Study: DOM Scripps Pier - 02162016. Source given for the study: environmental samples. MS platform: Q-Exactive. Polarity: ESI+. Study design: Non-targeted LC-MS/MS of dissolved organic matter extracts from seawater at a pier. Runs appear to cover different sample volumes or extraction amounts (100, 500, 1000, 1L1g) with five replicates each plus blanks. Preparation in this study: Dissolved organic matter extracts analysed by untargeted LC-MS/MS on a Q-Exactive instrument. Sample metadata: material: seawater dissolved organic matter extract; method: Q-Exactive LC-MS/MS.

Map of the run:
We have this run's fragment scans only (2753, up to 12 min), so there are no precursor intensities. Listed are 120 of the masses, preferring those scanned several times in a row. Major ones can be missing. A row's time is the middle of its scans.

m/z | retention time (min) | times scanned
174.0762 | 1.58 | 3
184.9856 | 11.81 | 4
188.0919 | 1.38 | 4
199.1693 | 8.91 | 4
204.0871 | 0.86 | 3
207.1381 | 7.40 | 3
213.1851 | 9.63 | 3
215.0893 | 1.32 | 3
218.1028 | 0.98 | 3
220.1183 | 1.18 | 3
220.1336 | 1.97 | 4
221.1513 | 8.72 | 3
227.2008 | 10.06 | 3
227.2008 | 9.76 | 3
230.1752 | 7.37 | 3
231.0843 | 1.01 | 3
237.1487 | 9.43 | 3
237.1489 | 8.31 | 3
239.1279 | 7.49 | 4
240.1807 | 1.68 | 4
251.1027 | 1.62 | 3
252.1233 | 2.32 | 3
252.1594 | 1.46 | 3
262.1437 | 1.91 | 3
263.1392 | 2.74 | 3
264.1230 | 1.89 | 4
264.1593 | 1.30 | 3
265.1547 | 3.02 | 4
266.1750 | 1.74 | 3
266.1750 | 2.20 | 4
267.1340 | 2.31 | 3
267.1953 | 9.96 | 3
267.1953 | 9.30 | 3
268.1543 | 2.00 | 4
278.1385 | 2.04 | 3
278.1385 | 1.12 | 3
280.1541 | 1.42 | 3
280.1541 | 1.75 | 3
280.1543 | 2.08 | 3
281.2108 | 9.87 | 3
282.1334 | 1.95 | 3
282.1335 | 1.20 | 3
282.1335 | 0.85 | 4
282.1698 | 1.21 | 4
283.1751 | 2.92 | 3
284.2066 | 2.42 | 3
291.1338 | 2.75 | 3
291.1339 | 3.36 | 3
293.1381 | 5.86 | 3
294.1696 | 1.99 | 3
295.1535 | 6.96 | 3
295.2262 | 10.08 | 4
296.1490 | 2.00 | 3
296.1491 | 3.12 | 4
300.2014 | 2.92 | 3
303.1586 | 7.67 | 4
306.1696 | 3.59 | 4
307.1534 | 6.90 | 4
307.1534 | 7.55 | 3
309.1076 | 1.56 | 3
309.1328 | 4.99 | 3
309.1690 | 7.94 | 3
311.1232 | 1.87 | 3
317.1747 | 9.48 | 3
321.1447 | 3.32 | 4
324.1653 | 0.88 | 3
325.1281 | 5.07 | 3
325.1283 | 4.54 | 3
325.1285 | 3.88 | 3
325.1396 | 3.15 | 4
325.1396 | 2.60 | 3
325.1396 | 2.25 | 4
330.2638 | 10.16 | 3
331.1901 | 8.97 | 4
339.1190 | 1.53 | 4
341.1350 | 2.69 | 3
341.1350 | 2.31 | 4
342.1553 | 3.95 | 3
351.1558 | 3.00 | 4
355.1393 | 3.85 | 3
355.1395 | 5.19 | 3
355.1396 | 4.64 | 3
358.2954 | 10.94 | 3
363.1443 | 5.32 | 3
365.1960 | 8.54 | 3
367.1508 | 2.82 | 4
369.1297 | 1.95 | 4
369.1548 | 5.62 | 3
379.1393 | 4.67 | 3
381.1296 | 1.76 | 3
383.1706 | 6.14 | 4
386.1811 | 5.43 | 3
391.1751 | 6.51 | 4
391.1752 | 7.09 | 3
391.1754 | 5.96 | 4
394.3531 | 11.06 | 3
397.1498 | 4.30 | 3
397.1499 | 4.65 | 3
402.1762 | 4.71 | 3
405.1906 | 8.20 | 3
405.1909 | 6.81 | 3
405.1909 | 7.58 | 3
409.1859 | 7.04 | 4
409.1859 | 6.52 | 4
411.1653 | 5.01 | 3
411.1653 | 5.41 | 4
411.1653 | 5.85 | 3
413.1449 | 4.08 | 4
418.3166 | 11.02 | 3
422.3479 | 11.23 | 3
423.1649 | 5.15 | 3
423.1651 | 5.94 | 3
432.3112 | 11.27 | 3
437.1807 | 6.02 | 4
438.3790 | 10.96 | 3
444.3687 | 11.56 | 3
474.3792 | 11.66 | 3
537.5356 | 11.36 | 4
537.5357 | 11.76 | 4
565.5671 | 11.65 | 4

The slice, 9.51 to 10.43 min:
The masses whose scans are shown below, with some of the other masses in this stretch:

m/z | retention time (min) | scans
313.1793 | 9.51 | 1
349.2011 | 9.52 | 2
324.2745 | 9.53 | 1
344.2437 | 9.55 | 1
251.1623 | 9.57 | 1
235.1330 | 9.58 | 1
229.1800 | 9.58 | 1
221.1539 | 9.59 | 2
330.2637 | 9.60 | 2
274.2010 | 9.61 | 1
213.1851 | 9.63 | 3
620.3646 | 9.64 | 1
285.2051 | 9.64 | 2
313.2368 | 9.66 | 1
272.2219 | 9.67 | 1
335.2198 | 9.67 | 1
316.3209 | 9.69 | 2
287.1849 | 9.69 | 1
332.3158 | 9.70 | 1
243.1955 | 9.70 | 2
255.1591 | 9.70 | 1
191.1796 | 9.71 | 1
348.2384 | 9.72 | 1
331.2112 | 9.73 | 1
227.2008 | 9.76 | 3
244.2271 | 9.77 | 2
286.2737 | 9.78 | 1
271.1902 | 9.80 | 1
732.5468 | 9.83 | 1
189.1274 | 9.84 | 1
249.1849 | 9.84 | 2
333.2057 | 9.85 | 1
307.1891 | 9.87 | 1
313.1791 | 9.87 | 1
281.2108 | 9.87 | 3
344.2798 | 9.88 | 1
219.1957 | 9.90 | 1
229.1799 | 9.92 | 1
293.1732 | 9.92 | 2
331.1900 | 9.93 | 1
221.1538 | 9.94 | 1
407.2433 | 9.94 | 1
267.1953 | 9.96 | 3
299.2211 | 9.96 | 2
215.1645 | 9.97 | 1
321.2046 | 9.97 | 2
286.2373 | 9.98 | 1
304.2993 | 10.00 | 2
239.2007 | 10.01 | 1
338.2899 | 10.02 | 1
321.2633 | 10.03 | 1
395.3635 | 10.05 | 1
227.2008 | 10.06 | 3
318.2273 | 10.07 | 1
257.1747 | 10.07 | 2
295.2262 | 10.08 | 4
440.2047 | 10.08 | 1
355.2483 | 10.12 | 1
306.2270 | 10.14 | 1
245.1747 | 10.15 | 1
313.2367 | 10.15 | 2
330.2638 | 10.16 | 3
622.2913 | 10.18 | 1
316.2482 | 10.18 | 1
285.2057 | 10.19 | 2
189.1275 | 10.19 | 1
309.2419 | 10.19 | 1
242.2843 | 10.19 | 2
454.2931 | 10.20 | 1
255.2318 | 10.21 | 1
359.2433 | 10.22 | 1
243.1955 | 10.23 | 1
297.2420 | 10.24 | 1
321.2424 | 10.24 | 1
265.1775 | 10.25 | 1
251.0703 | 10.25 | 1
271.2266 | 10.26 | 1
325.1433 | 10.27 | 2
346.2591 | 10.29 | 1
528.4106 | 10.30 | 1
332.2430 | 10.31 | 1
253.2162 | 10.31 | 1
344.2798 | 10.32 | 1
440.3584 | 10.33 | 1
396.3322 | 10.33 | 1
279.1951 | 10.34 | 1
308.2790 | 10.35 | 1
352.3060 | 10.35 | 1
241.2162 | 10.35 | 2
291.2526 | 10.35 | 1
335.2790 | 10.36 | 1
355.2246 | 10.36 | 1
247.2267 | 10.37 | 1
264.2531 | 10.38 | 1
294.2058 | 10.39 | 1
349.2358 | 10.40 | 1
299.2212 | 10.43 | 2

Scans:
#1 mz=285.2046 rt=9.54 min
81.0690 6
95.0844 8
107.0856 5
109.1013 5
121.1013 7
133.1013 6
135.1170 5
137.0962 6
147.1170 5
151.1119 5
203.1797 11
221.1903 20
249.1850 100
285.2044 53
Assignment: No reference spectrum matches. No confident formula. Small ions: 137.0962 C9H13O+, 135.1170 C10H15+, 121.1013 C9H13+, 109.1013 C8H13+, 107.0856 C8H11+.

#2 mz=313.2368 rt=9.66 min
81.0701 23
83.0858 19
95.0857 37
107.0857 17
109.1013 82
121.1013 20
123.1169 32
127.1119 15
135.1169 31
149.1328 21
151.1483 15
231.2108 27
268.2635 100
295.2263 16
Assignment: Ion formula C18H33O4+; adduct and structure open.
Peak formulas, by exact mass: 295.2263 C18H31O3+ | 231.2108 C17H27+ | 151.1483 C11H19+ | 149.1328 C11H17+ | 135.1169 C10H15+ | 127.1119 C8H15O+ | 123.1169 C9H15+ | 121.1013 C9H13+ | 109.1013 C8H13+ | 107.0857 C8H11+ | 95.0857 C7H11+ | 83.0858 C6H11+ | 81.0701 C6H9+

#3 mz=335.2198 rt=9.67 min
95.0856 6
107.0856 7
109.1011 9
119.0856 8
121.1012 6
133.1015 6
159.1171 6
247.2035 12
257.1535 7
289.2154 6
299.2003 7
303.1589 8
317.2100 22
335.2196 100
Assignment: Ion formula probably C18H32NaO4+.
Peak formulas, by exact mass: 335.2196 C18H32NaO4+ precursor | 317.2100 C18H30NaO3+ | 247.2035 C15H28NaO+ | 159.1171 C12H15+ | 133.1015 C10H13+ | 121.1012 C9H13+ | 119.0856 C9H11+ | 109.1011 C8H13+ | 107.0856 C8H11+ | 95.0856 C7H11+

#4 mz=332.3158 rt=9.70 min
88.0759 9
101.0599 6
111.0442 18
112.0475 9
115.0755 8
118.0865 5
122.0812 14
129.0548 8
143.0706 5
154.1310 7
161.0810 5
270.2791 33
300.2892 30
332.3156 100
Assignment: Ion formula probably C19H42NO3+.
Peak formulas, by exact mass: 332.3156 C19H42NO3+ precursor | 300.2892 C18H38NO2+ | 270.2791 C17H36NO+ | 122.0812 C4H12NO3+ | 118.0865 C5H12NO2+ | 115.0755 C6H11O2+ | 101.0599 C5H9O2+ | 88.0759 C4H10NO+

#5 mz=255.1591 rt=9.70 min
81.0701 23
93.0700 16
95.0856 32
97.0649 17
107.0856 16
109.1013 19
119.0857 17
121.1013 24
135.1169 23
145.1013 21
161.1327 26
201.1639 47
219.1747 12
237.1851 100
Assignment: Ion formula C14H23O4+; adduct and structure open.
Peak formulas, by exact mass: 161.1327 C12H17+ | 145.1013 C11H13+ | 135.1169 C10H15+ | 121.1013 C9H13+ | 119.0857 C9H11+ | 109.1013 C8H13+ | 107.0856 C8H11+ | 97.0649 C6H9O+ | 95.0856 C7H11+ | 93.0700 C7H9+ | 81.0701 C6H9+

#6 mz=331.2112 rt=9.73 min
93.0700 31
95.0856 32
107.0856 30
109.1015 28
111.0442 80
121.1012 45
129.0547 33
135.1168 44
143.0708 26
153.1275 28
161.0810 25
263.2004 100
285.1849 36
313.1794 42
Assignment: Likely formula C17H30O6 ([M+H]+, ion C17H31O6+).
Peak formulas, by exact mass: 161.0810 C7H13O4+ | 153.1275 C10H17O+ | 143.0708 C7H11O3+ | 135.1168 C10H15+ | 129.0547 C6H9O3+ | 121.1012 C9H13+ | 111.0442 C6H7O2+ | 109.1015 C8H13+ | 107.0856 C8H11+ | 95.0856 C7H11+ | 93.0700 C7H9+

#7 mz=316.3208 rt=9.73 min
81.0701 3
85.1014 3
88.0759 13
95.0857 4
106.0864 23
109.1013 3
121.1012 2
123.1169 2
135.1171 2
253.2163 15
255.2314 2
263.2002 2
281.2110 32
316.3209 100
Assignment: Ion formula C19H42NO2+; adduct and structure open.

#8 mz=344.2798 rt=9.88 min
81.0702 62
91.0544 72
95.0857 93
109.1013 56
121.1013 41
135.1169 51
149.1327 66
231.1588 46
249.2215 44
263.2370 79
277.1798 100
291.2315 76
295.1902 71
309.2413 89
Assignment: Likely formula C19H34O4 ([M+NH4]+, ion C19H38NO4+).
Peak formulas, by exact mass: 291.2315 C19H31O2+ | 263.2370 C18H31O+ | 249.2215 C17H29O+ | 231.1588 C12H23O4+ | 149.1327 C11H17+ | 135.1169 C10H15+ | 121.1013 C9H13+ | 109.1013 C8H13+ | 95.0857 C7H11+ | 91.0544 C7H7+ | 81.0702 C6H9+

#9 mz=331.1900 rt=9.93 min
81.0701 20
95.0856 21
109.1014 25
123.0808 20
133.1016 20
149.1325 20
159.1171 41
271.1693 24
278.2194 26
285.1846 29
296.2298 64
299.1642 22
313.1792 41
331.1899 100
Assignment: Ion formula C20H27O4+; adduct and structure open.
Peak formulas, by exact mass: 331.1899 C20H27O4+ precursor | 313.1792 C20H25O3+ | 299.1642 C19H23O3+ | 285.1846 C19H25O2+ | 271.1693 C18H23O2+ | 159.1171 C12H15+ | 149.1325 C11H17+ | 133.1016 C10H13+ | 123.0808 C8H11O+ | 109.1014 C8H13+ | 95.0856 C7H11+ | 81.0701 C6H9+

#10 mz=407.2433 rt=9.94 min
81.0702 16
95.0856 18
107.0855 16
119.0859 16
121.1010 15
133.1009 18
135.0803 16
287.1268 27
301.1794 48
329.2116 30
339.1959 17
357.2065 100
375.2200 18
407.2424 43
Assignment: Likely formula C23H34O6 ([M+H]+, ion C23H35O6+).
Peak formulas, by exact mass: 407.2424 C23H35O6+ precursor | 357.2065 C22H29O4+ | 339.1959 C22H27O3+ | 329.2116 C21H29O3+ | 301.1794 C19H25O3+ | 135.0803 C9H11O+ | 133.1009 C10H13+ | 121.1010 C9H13+ | 119.0859 C9H11+ | 107.0855 C8H11+ | 95.0856 C7H11+ | 81.0702 C6H9+

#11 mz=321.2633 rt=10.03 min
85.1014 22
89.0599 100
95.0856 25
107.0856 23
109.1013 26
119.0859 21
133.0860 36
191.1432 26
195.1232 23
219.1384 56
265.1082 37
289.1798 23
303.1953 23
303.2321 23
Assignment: Likely formula C17H36O5 ([M+H]+, ion C17H37O5+). Class: Organooxygen compounds. A better scan would help confirm this.
Peak formulas, by exact mass: 195.1232 C8H19O5+ | 119.0859 C9H11+ | 109.1013 C8H13+ | 107.0856 C8H11+ | 95.0856 C7H11+ | 85.1014 C6H13+

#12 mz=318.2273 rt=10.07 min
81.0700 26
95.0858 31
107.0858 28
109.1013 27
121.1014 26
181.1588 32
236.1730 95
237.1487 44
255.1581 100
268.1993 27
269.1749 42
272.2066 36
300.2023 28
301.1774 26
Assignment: Ion formula probably C16H32NO5+.
Peak formulas, by exact mass: 269.1749 C15H25O4+ | 237.1487 C14H21O3+ | 181.1588 C12H21O+ | 121.1014 C9H13+ | 109.1013 C8H13+ | 107.0858 C8H11+ | 95.0858 C7H11+ | 81.0700 C6H9+

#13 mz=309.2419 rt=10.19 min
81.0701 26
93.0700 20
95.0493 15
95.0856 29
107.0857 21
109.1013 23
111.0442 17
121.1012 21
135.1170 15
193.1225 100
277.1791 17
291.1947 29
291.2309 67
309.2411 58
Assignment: Ion formula C19H33O3+; adduct and structure open.
Peak formulas, by exact mass: 309.2411 C19H33O3+ precursor | 193.1225 C12H17O2+ | 135.1170 C10H15+ | 121.1012 C9H13+ | 111.0442 C6H7O2+ | 109.1013 C8H13+ | 107.0857 C8H11+ | 95.0856 C7H11+ | 95.0493 C6H7O+ | 93.0700 C7H9+ | 81.0701 C6H9+

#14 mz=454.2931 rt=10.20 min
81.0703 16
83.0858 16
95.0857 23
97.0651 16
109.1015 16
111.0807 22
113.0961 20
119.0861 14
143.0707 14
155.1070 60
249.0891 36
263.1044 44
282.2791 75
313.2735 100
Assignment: lysophosphatidylethanolamine; LPE 16:0; C21H44NO7P; [M+H]+. The spectrum gives chain length, not branching or attachment site.
Peak formulas, by exact mass: 313.2735 C19H37O3+ | 282.2791 C18H36NO+ | 249.0891 C10H18O5P+ | 155.1070 C9H15O2+ | 143.0707 C7H11O3+ | 119.0861 C9H11+ | 113.0961 C7H13O+ | 111.0807 C7H11O+ | 109.1015 C8H13+ | 97.0651 C6H9O+ | 95.0857 C7H11+ | 83.0858 C6H11+ | 81.0703 C6H9+

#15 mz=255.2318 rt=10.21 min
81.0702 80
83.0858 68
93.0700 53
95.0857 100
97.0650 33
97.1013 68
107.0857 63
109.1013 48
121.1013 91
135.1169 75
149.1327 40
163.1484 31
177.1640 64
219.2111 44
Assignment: Ion formula C16H31O2+; adduct and structure open. Class: Fatty Acyls.
Peak formulas, by exact mass: 219.2111 C16H27+ | 177.1640 C13H21+ | 135.1169 C10H15+ | 121.1013 C9H13+ | 109.1013 C8H13+ | 107.0857 C8H11+ | 97.1013 C7H13+ | 97.0650 C6H9O+ | 95.0857 C7H11+ | 93.0700 C7H9+ | 83.0858 C6H11+ | 81.0702 C6H9+

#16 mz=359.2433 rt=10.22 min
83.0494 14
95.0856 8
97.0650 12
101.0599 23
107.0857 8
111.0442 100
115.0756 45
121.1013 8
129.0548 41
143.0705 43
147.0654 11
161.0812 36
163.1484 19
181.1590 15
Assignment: Likely formula C19H34O6 ([M+H]+, ion C19H35O6+). Class: Fatty Acyls.
Peak formulas, by exact mass: 181.1590 C12H21O+ | 163.1484 C12H19+ | 161.0812 C7H13O4+ | 147.0654 C6H11O4+ | 143.0705 C7H11O3+ | 129.0548 C6H9O3+ | 121.1013 C9H13+ | 115.0756 C6H11O2+ | 111.0442 C6H7O2+ | 107.0857 C8H11+ | 101.0599 C5H9O2+ | 97.0650 C6H9O+ | 95.0856 C7H11+ | 83.0494 C5H7O+

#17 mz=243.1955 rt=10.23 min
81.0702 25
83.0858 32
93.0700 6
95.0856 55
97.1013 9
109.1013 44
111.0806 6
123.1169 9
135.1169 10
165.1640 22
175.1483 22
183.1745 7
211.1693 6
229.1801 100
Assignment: Likely formula C14H26O3 ([M+H]+, ion C14H27O3+).
Ranked candidates for C14H26O3 [M+H]+: methyl 11-oxotridecanoate, CCC(=O)CCCCCCCCCC(=O)OC (14%) | something else (86%)
Peak formulas, by exact mass: 229.1801 C13H25O3+ | 211.1693 C13H23O2+ | 183.1745 C12H23O+ | 175.1483 C13H19+ | 165.1640 C12H21+ | 123.1169 C9H15+ | 111.0806 C7H11O+ | 109.1013 C8H13+ | 97.1013 C7H13+ | 95.0856 C7H11+ | 93.0700 C7H9+ | 83.0858 C6H11+ | 81.0702 C6H9+

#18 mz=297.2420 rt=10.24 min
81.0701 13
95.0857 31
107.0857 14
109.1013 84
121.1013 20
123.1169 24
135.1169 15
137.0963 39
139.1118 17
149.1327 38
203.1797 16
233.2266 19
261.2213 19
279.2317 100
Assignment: Likely formula C18H32O3 ([M+H]+, ion C18H33O3+).
Peak formulas, by exact mass: 279.2317 C18H31O2+ | 261.2213 C18H29O+ | 233.2266 C17H29+ | 203.1797 C15H23+ | 149.1327 C11H17+ | 139.1118 C9H15O+ | 137.0963 C9H13O+ | 135.1169 C10H15+ | 123.1169 C9H15+ | 121.1013 C9H13+ | 109.1013 C8H13+ | 107.0857 C8H11+ | 95.0857 C7H11+ | 81.0701 C6H9+

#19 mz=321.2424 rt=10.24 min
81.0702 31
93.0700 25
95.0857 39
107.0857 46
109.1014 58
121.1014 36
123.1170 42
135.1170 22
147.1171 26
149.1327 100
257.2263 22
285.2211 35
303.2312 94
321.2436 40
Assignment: Likely formula C20H32O3 ([M+H]+, ion C20H33O3+). Class: Prenol lipids.
Peak formulas, by exact mass: 321.2436 C20H33O3+ precursor | 303.2312 C20H31O2+ | 285.2211 C20H29O+ | 257.2263 C19H29+ | 149.1327 C11H17+ | 147.1171 C11H15+ | 135.1170 C10H15+ | 123.1170 C9H15+ | 121.1014 C9H13+ | 109.1014 C8H13+ | 107.0857 C8H11+ | 95.0857 C7H11+ | 93.0700 C7H9+ | 81.0702 C6H9+

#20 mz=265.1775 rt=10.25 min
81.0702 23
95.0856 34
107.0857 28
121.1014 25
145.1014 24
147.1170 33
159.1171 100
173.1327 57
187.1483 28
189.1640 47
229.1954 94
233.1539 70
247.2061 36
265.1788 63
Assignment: Appears at about the same time as scan 17, and together they fit one molecule, C14H26O3, as [M+H]+ there and [M+Na]+ here. The ion is then C14H26NaO3+.
Peak formulas, by exact mass: 265.1788 C14H26NaO3+ precursor | 189.1640 C14H21+ | 187.1483 C14H19+ | 173.1327 C13H17+ | 159.1171 C12H15+ | 147.1170 C11H15+ | 145.1014 C11H13+ | 121.1014 C9H13+ | 107.0857 C8H11+ | 95.0856 C7H11+ | 81.0702 C6H9+

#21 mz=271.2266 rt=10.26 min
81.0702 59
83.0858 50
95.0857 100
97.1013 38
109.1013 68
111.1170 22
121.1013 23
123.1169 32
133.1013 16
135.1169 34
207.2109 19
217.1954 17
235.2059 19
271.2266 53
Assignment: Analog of Neodihydroprotolichesterinic acid (CC1C(=O)OC(CCCCCCCCCC(C)(C)C)C1C(=O)O); mass difference -56.0262, -C3H4O. That gives C16H30O3 ([M+H]+). The formula is firmer than the structure.
Peak formulas, by exact mass: 271.2266 C16H31O3+ precursor | 235.2059 C16H27O+ | 217.1954 C16H25+ | 207.2109 C15H27+ | 135.1169 C10H15+ | 133.1013 C10H13+ | 123.1169 C9H15+ | 121.1013 C9H13+ | 111.1170 C8H15+ | 109.1013 C8H13+ | 97.1013 C7H13+ | 95.0857 C7H11+ | 83.0858 C6H11+ | 81.0702 C6H9+

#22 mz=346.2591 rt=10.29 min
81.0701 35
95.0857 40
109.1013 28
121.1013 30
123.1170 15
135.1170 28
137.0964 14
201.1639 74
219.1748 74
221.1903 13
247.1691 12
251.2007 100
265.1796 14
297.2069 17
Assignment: Ion formula C18H36NO5+; adduct and structure open.
Peak formulas, by exact mass: 297.2069 C17H29O4+ | 265.1796 C16H25O3+ | 251.2007 C16H27O2+ | 247.1691 C16H23O2+ | 221.1903 C15H25O+ | 219.1748 C15H23O+ | 201.1639 C15H21+ | 137.0964 C9H13O+ | 135.1170 C10H15+ | 123.1170 C9H15+ | 121.1013 C9H13+ | 109.1013 C8H13+ | 95.0857 C7H11+ | 81.0701 C6H9+

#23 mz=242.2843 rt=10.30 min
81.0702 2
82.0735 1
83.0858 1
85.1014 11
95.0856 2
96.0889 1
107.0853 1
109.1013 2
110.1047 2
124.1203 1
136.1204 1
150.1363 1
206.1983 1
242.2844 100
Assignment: Ion formula C16H36N+; adduct and structure open. Class: Organonitrogen compounds.
Peak formulas, by exact mass: 242.2844 C16H36N+ precursor | 85.1014 C6H13+ | 83.0858 C6H11+

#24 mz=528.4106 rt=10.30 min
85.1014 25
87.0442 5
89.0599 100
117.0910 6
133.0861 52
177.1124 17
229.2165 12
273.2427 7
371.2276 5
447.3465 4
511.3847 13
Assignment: Likely formula C26H54O9 ([M+NH4]+, ion C26H58NO9+). Class: Organooxygen compounds.
Ranked candidates for C26H54O9 [M+NH4]+: CCCCCCCCCCOCCOCCOCCOCCOCCOCCOCCOCCO (46%) | CC(C)CCCCCCCOCCOCCOCCOCCOCCOCCOCCOCCO (5%) | something else (49%)
Peak formulas, by exact mass: 511.3847 C26H55O9+ | 371.2276 C16H35O9+ | 273.2427 C16H33O3+ | 229.2165 C14H29O2+ | 177.1124 C8H17O4+ | 133.0861 C6H13O3+ | 117.0910 C6H13O2+ | 89.0599 C4H9O2+ | 87.0442 C4H7O2+ | 85.1014 C6H13+

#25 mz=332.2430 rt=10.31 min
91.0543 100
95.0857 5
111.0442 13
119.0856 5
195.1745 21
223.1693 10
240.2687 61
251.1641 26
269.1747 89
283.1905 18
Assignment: Ion formula C17H34NO5+; adduct and structure open.
Peak formulas, by exact mass: 283.1905 C16H27O4+ | 269.1747 C15H25O4+ | 251.1641 C15H23O3+ | 223.1693 C14H23O2+ | 195.1745 C13H23O+ | 119.0856 C9H11+ | 111.0442 C6H7O2+ | 95.0857 C7H11+ | 91.0543 C7H7+

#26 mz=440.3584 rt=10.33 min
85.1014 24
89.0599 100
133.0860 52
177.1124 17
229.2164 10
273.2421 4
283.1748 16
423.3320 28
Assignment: Likely formula C22H46O7 ([M+NH4]+, ion C22H50NO7+). Class: Organooxygen compounds.
Ranked candidates for C22H46O7 [M+NH4]+: CCCCCCCCCCOCCOCCOCCOCCOCCOCCO (45%) | CC(C)CCCCCCCOCCOCCOCCOCCOCCOCCO (6%) | something else (49%)
Peak formulas, by exact mass: 423.3320 C22H47O7+ | 283.1748 C12H27O7+ | 229.2164 C14H29O2+ | 177.1124 C8H17O4+ | 133.0860 C6H13O3+ | 89.0599 C4H9O2+ | 85.1014 C6H13+

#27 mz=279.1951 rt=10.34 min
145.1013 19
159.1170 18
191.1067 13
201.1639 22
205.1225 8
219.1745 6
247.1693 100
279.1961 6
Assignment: Ion formula C17H27O3+; adduct and structure open.
Peak formulas, by exact mass: 279.1961 C17H27O3+ precursor | 247.1693 C16H23O2+ | 219.1745 C15H23O+ | 205.1225 C13H17O2+ | 201.1639 C15H21+ | 191.1067 C12H15O2+ | 159.1170 C12H15+ | 145.1013 C11H13+

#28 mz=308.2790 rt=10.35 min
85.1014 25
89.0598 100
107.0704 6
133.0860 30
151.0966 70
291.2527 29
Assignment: [M+NH4]+ of C16H34O4; a weak lead is 2-[2-(2-decoxyethoxy)ethoxy]ethanol, CCCCCCCCCCOCCOCCOCCO or something close to it. Class: Organooxygen compounds.
Peak formulas, by exact mass: 291.2527 C16H35O4+ | 151.0966 C6H15O4+ | 107.0704 C4H11O3+ | 85.1014 C6H13+

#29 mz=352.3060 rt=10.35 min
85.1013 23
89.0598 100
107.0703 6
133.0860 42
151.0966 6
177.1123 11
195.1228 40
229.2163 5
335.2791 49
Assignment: Likely formula C18H38O5 ([M+NH4]+, ion C18H42NO5+). Class: Organooxygen compounds.
Ranked candidates for C18H38O5 [M+NH4]+: 2-[2-[2-(2-decoxyethoxy)ethoxy]ethoxy]ethanol, CCCCCCCCCCOCCOCCOCCOCCO (37%) | 2-[2-[2-[2-(8-methylnonoxy)ethoxy]ethoxy]ethoxy]ethanol, CC(C)CCCCCCCOCCOCCOCCOCCO (5%) | something else (58%)
Peak formulas, by exact mass: 335.2791 C18H39O5+ | 195.1228 C8H19O5+ | 151.0966 C6H15O4+ | 107.0703 C4H11O3+ | 85.1013 C6H13+

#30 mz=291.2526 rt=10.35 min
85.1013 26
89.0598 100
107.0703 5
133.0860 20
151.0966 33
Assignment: Appears at about the same time as scan 28, and the two masses fit one molecule, C16H34O4, as [M+NH4]+ there and [M+H]+ here. That would make the ion C16H35O4+.
Peak formulas, by exact mass: 151.0966 C6H15O4+ | 107.0703 C4H11O3+ | 85.1013 C6H13+

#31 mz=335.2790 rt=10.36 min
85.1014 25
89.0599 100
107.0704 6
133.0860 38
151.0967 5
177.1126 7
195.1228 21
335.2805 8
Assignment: Comes out with scan 29, and together they fit one molecule, C18H38O5, as [M+NH4]+ there and [M+H]+ here. So this ion is probably C18H39O5+.
Peak formulas, by exact mass: 335.2805 C18H39O5+ precursor | 195.1228 C8H19O5+ | 151.0967 C6H15O4+ | 107.0704 C4H11O3+

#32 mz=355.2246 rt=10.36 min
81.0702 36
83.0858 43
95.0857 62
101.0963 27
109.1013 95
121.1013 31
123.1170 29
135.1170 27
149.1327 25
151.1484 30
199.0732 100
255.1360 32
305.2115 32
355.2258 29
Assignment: Likely formula C16H35O6P ([M+H]+, ion C16H36O6P+).
Ranked candidates for C16H35O6P [M+H]+: CCCCOCCOP(=O)(OCCCC)OCCOCCCC (in silico) (21%) | something else (79%)
Peak formulas, by exact mass: 355.2258 C16H36O6P+ precursor | 255.1360 C10H24O5P+ | 199.0732 C6H16O5P+ | 151.1484 C11H19+ | 149.1327 C11H17+ | 135.1170 C10H15+ | 123.1170 C9H15+ | 121.1013 C9H13+ | 109.1013 C8H13+ | 101.0963 C6H13O+ | 95.0857 C7H11+ | 83.0858 C6H11+ | 81.0702 C6H9+

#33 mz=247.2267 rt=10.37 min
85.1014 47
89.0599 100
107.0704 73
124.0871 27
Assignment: [M+H]+ of C14H30O3; a weak lead is 2-(2-decoxyethoxy)ethanol, CCCCCCCCCCOCCOCCO or something close to it. Class: Organooxygen compounds.
Peak formulas, by exact mass: 107.0704 C4H11O3+ | 85.1014 C6H13+

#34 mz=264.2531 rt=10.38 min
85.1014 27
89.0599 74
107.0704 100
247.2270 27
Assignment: Comes out with scan 33, and the two masses fit one molecule, C14H30O3, as [M+H]+ there and [M+NH4]+ here. The ion is then C14H34NO3+.
Ranked candidates for C14H30O3 [M+NH4]+: 2-(2-decoxyethoxy)ethanol, CCCCCCCCCCOCCOCCO (30%) | 2-[2-(8-methylnonoxy)ethoxy]ethanol, CC(C)CCCCCCCOCCOCCO (7%) | something else (63%)
Peak formulas, by exact mass: 247.2270 C14H31O3+ | 107.0704 C4H11O3+ | 85.1014 C6H13+

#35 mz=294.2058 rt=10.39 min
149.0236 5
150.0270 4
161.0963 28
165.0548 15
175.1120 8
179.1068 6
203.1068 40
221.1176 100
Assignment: Ion formula C17H28NO3+; adduct and structure open. Class: Benzene and substituted derivatives.
Peak formulas, by exact mass: 221.1176 C13H17O3+ | 179.1068 C11H15O2+ | 175.1120 C12H15O+ | 165.0548 C9H9O3+ | 161.0963 C11H13O+ | 149.0236 C8H5O3+

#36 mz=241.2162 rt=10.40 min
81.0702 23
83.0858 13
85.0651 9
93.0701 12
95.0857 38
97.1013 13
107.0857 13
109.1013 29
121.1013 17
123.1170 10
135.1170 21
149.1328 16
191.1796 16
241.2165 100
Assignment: Likely formula C15H28O2 ([M+H]+, ion C15H29O2+).
Peak formulas, by exact mass: 241.2165 C15H29O2+ precursor | 191.1796 C14H23+ | 123.1170 C9H15+ | 121.1013 C9H13+ | 109.1013 C8H13+ | 107.0857 C8H11+ | 97.1013 C7H13+ | 95.0857 C7H11+ | 93.0701 C7H9+ | 85.0651 C5H9O+ | 83.0858 C6H11+ | 81.0702 C6H9+

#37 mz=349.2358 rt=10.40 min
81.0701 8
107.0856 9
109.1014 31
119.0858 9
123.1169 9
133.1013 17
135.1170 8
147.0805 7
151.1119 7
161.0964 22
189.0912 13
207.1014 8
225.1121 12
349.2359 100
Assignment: Ion formula C21H33O4+; adduct and structure open.
Peak formulas, by exact mass: 349.2359 C21H33O4+ precursor | 225.1121 C12H17O4+ | 207.1014 C12H15O3+ | 189.0912 C12H13O2+ | 161.0964 C11H13O+ | 151.1119 C10H15O+ | 147.0805 C10H11O+ | 135.1170 C10H15+ | 133.1013 C10H13+ | 123.1169 C9H15+ | 119.0858 C9H11+ | 109.1014 C8H13+ | 107.0856 C8H11+ | 81.0701 C6H9+

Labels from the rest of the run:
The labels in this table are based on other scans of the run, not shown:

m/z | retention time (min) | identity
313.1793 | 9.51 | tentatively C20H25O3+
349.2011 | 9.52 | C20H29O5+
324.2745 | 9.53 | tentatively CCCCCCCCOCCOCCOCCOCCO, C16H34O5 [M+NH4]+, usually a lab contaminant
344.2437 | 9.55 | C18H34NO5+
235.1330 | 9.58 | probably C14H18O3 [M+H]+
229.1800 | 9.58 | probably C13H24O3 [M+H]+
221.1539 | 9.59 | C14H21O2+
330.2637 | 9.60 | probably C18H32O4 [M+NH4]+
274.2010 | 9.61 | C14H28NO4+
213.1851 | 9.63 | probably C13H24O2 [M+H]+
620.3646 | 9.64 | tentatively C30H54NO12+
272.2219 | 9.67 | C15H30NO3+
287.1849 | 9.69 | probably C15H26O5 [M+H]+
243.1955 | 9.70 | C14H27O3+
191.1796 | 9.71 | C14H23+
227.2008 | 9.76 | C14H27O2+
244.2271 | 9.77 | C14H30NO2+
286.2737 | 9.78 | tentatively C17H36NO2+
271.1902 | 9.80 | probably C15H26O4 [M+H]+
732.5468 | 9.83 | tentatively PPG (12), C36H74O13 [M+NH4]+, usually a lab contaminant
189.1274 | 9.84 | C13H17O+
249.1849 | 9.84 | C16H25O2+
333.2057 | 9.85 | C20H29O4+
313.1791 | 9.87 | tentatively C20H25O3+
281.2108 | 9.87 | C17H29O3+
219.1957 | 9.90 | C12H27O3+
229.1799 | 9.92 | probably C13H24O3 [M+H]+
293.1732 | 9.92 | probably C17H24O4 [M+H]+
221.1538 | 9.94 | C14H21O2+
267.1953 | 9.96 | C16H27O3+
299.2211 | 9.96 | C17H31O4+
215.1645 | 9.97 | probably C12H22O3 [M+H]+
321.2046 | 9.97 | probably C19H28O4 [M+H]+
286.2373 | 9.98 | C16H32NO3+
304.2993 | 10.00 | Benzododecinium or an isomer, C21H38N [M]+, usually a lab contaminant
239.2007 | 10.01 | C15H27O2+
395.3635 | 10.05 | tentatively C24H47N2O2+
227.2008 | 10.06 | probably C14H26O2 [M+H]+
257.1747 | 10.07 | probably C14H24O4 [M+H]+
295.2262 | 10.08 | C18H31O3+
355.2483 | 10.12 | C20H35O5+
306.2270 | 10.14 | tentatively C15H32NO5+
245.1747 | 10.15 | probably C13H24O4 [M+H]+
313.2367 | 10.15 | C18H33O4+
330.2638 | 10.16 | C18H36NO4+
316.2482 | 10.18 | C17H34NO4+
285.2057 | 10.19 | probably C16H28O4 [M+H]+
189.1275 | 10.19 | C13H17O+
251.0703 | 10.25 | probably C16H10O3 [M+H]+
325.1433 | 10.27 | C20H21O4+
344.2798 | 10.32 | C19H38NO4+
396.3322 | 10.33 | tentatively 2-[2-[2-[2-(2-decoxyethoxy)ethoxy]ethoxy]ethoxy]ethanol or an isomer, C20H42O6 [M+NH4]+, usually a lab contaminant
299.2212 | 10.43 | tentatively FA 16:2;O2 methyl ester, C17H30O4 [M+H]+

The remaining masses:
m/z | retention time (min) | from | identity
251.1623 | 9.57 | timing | probably [M+Na]+ of the molecule that gives 229.1800 (C13H24O3)
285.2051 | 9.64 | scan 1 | not assigned
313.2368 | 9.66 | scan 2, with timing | probably [M+H]+ of the molecule that gives 330.2637 (C18H32O4)
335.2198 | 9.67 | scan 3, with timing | probably [M+Na]+ of the molecule that gives 330.2637 (C18H32O4)
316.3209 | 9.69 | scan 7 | probably C19H42NO2+
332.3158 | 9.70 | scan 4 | tentatively C19H42NO3+
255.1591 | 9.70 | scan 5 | C14H23O4+
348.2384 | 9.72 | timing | probably [M+NH4]+ of the molecule that gives 331.2112 (C17H30O6)
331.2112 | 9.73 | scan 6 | probably C17H30O6 [M+H]+
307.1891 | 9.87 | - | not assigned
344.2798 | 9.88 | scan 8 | probably C19H34O4 [M+NH4]+
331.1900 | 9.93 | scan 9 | C20H27O4+
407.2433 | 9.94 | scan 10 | probably C23H34O6 [M+H]+
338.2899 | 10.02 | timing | probably [M+NH4]+ of the molecule that gives 321.2633 (C17H36O5)
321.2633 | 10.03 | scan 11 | probably C17H36O5 [M+H]+
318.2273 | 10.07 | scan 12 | tentatively C16H32NO5+
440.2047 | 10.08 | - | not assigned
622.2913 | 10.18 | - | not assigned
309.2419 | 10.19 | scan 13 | C19H33O3+
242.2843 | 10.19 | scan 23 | C16H36N+
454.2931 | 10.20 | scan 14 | LPE 16:0, C21H44NO7P [M+H]+
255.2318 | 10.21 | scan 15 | C16H31O2+
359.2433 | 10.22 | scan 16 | probably C19H34O6 [M+H]+
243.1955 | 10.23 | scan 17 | probably C14H26O3 [M+H]+
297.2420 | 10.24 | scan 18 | probably C18H32O3 [M+H]+
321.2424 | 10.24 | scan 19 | probably C20H32O3 [M+H]+
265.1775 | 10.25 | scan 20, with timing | probably [M+Na]+ of the molecule that gives 243.1955 (C14H26O3)
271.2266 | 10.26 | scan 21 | probably C16H30O3 [M+H]+
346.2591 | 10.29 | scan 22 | C18H36NO5+
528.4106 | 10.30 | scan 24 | probably C26H54O9 [M+NH4]+, in a PEG-type series, so probably a contaminant
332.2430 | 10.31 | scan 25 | C17H34NO5+
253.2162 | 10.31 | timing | probably [M+H-H2O]+ of the molecule that gives 271.2266 (C16H30O3)
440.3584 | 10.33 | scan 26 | probably C22H46O7 [M+NH4]+, in a PEG-type series, so probably a contaminant
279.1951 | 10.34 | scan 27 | C17H27O3+
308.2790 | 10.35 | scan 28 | tentatively 2-[2-(2-decoxyethoxy)ethoxy]ethanol or an isomer, C16H34O4 [M+NH4]+, usually a lab contaminant
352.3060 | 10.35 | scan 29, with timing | probably [M+NH4]+ of the molecule that gives 335.2790 (C18H38O5)
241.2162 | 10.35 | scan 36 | probably C15H28O2 [M+H]+
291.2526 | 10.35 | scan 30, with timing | probably [M+H]+ of the molecule that gives 308.2790 (tentatively 2-[2-(2-decoxyethoxy)ethoxy]ethanol or an isomer), usually a lab contaminant
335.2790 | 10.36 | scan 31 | probably C18H38O5 [M+H]+
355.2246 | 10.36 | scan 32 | probably C16H35O6P [M+H]+
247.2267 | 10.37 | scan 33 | tentatively 2-(2-decoxyethoxy)ethanol or an isomer, C14H30O3 [M+H]+, usually a lab contaminant
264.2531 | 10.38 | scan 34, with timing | probably [M+NH4]+ of the molecule that gives 247.2267 (tentatively 2-(2-decoxyethoxy)ethanol or an isomer), usually a lab contaminant
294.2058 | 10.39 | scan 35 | C17H28NO3+
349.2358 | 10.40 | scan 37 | C21H33O4+

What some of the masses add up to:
- At 9.58 min, 2 masses probably come from one molecule, C13H24O3: 229.1800 [M+H]+ and 251.1623 [M+Na]+.
- At 9.60 min, 3 masses probably come from one molecule, C18H32O4: 330.2637 [M+NH4]+, 313.2368 [M+H]+ and 335.2198 [M+Na]+.
- At 9.73 min, 2 masses probably come from one molecule, C17H30O6: 331.2112 [M+H]+ and 348.2384 [M+NH4]+.
- At 10.03 min, 2 masses probably come from one molecule, C17H36O5: 321.2633 [M+H]+ and 338.2899 [M+NH4]+.
- At 10.23 min, 2 masses probably come from one molecule, C14H26O3: 243.1955 [M+H]+ and 265.1775 [M+Na]+.
- At 10.26 min, 2 masses probably come from one molecule, C16H30O3: 271.2266 [M+H]+ and 253.2162 [M+H-H2O]+.
- At 10.35 min, 2 masses probably come from one molecule, tentatively 2-[2-(2-decoxyethoxy)ethoxy]ethanol or an isomer (C16H34O4), usually a lab contaminant: 308.2790 [M+NH4]+ and 291.2526 [M+H]+.
- At 10.36 min, 2 masses probably come from one molecule, C18H38O5: 335.2790 [M+H]+ and 352.3060 [M+NH4]+.
- At 10.37 min, 2 masses probably come from one molecule, tentatively 2-(2-decoxyethoxy)ethanol or an isomer (C14H30O3), usually a lab contaminant: 247.2267 [M+H]+ and 264.2531 [M+NH4]+.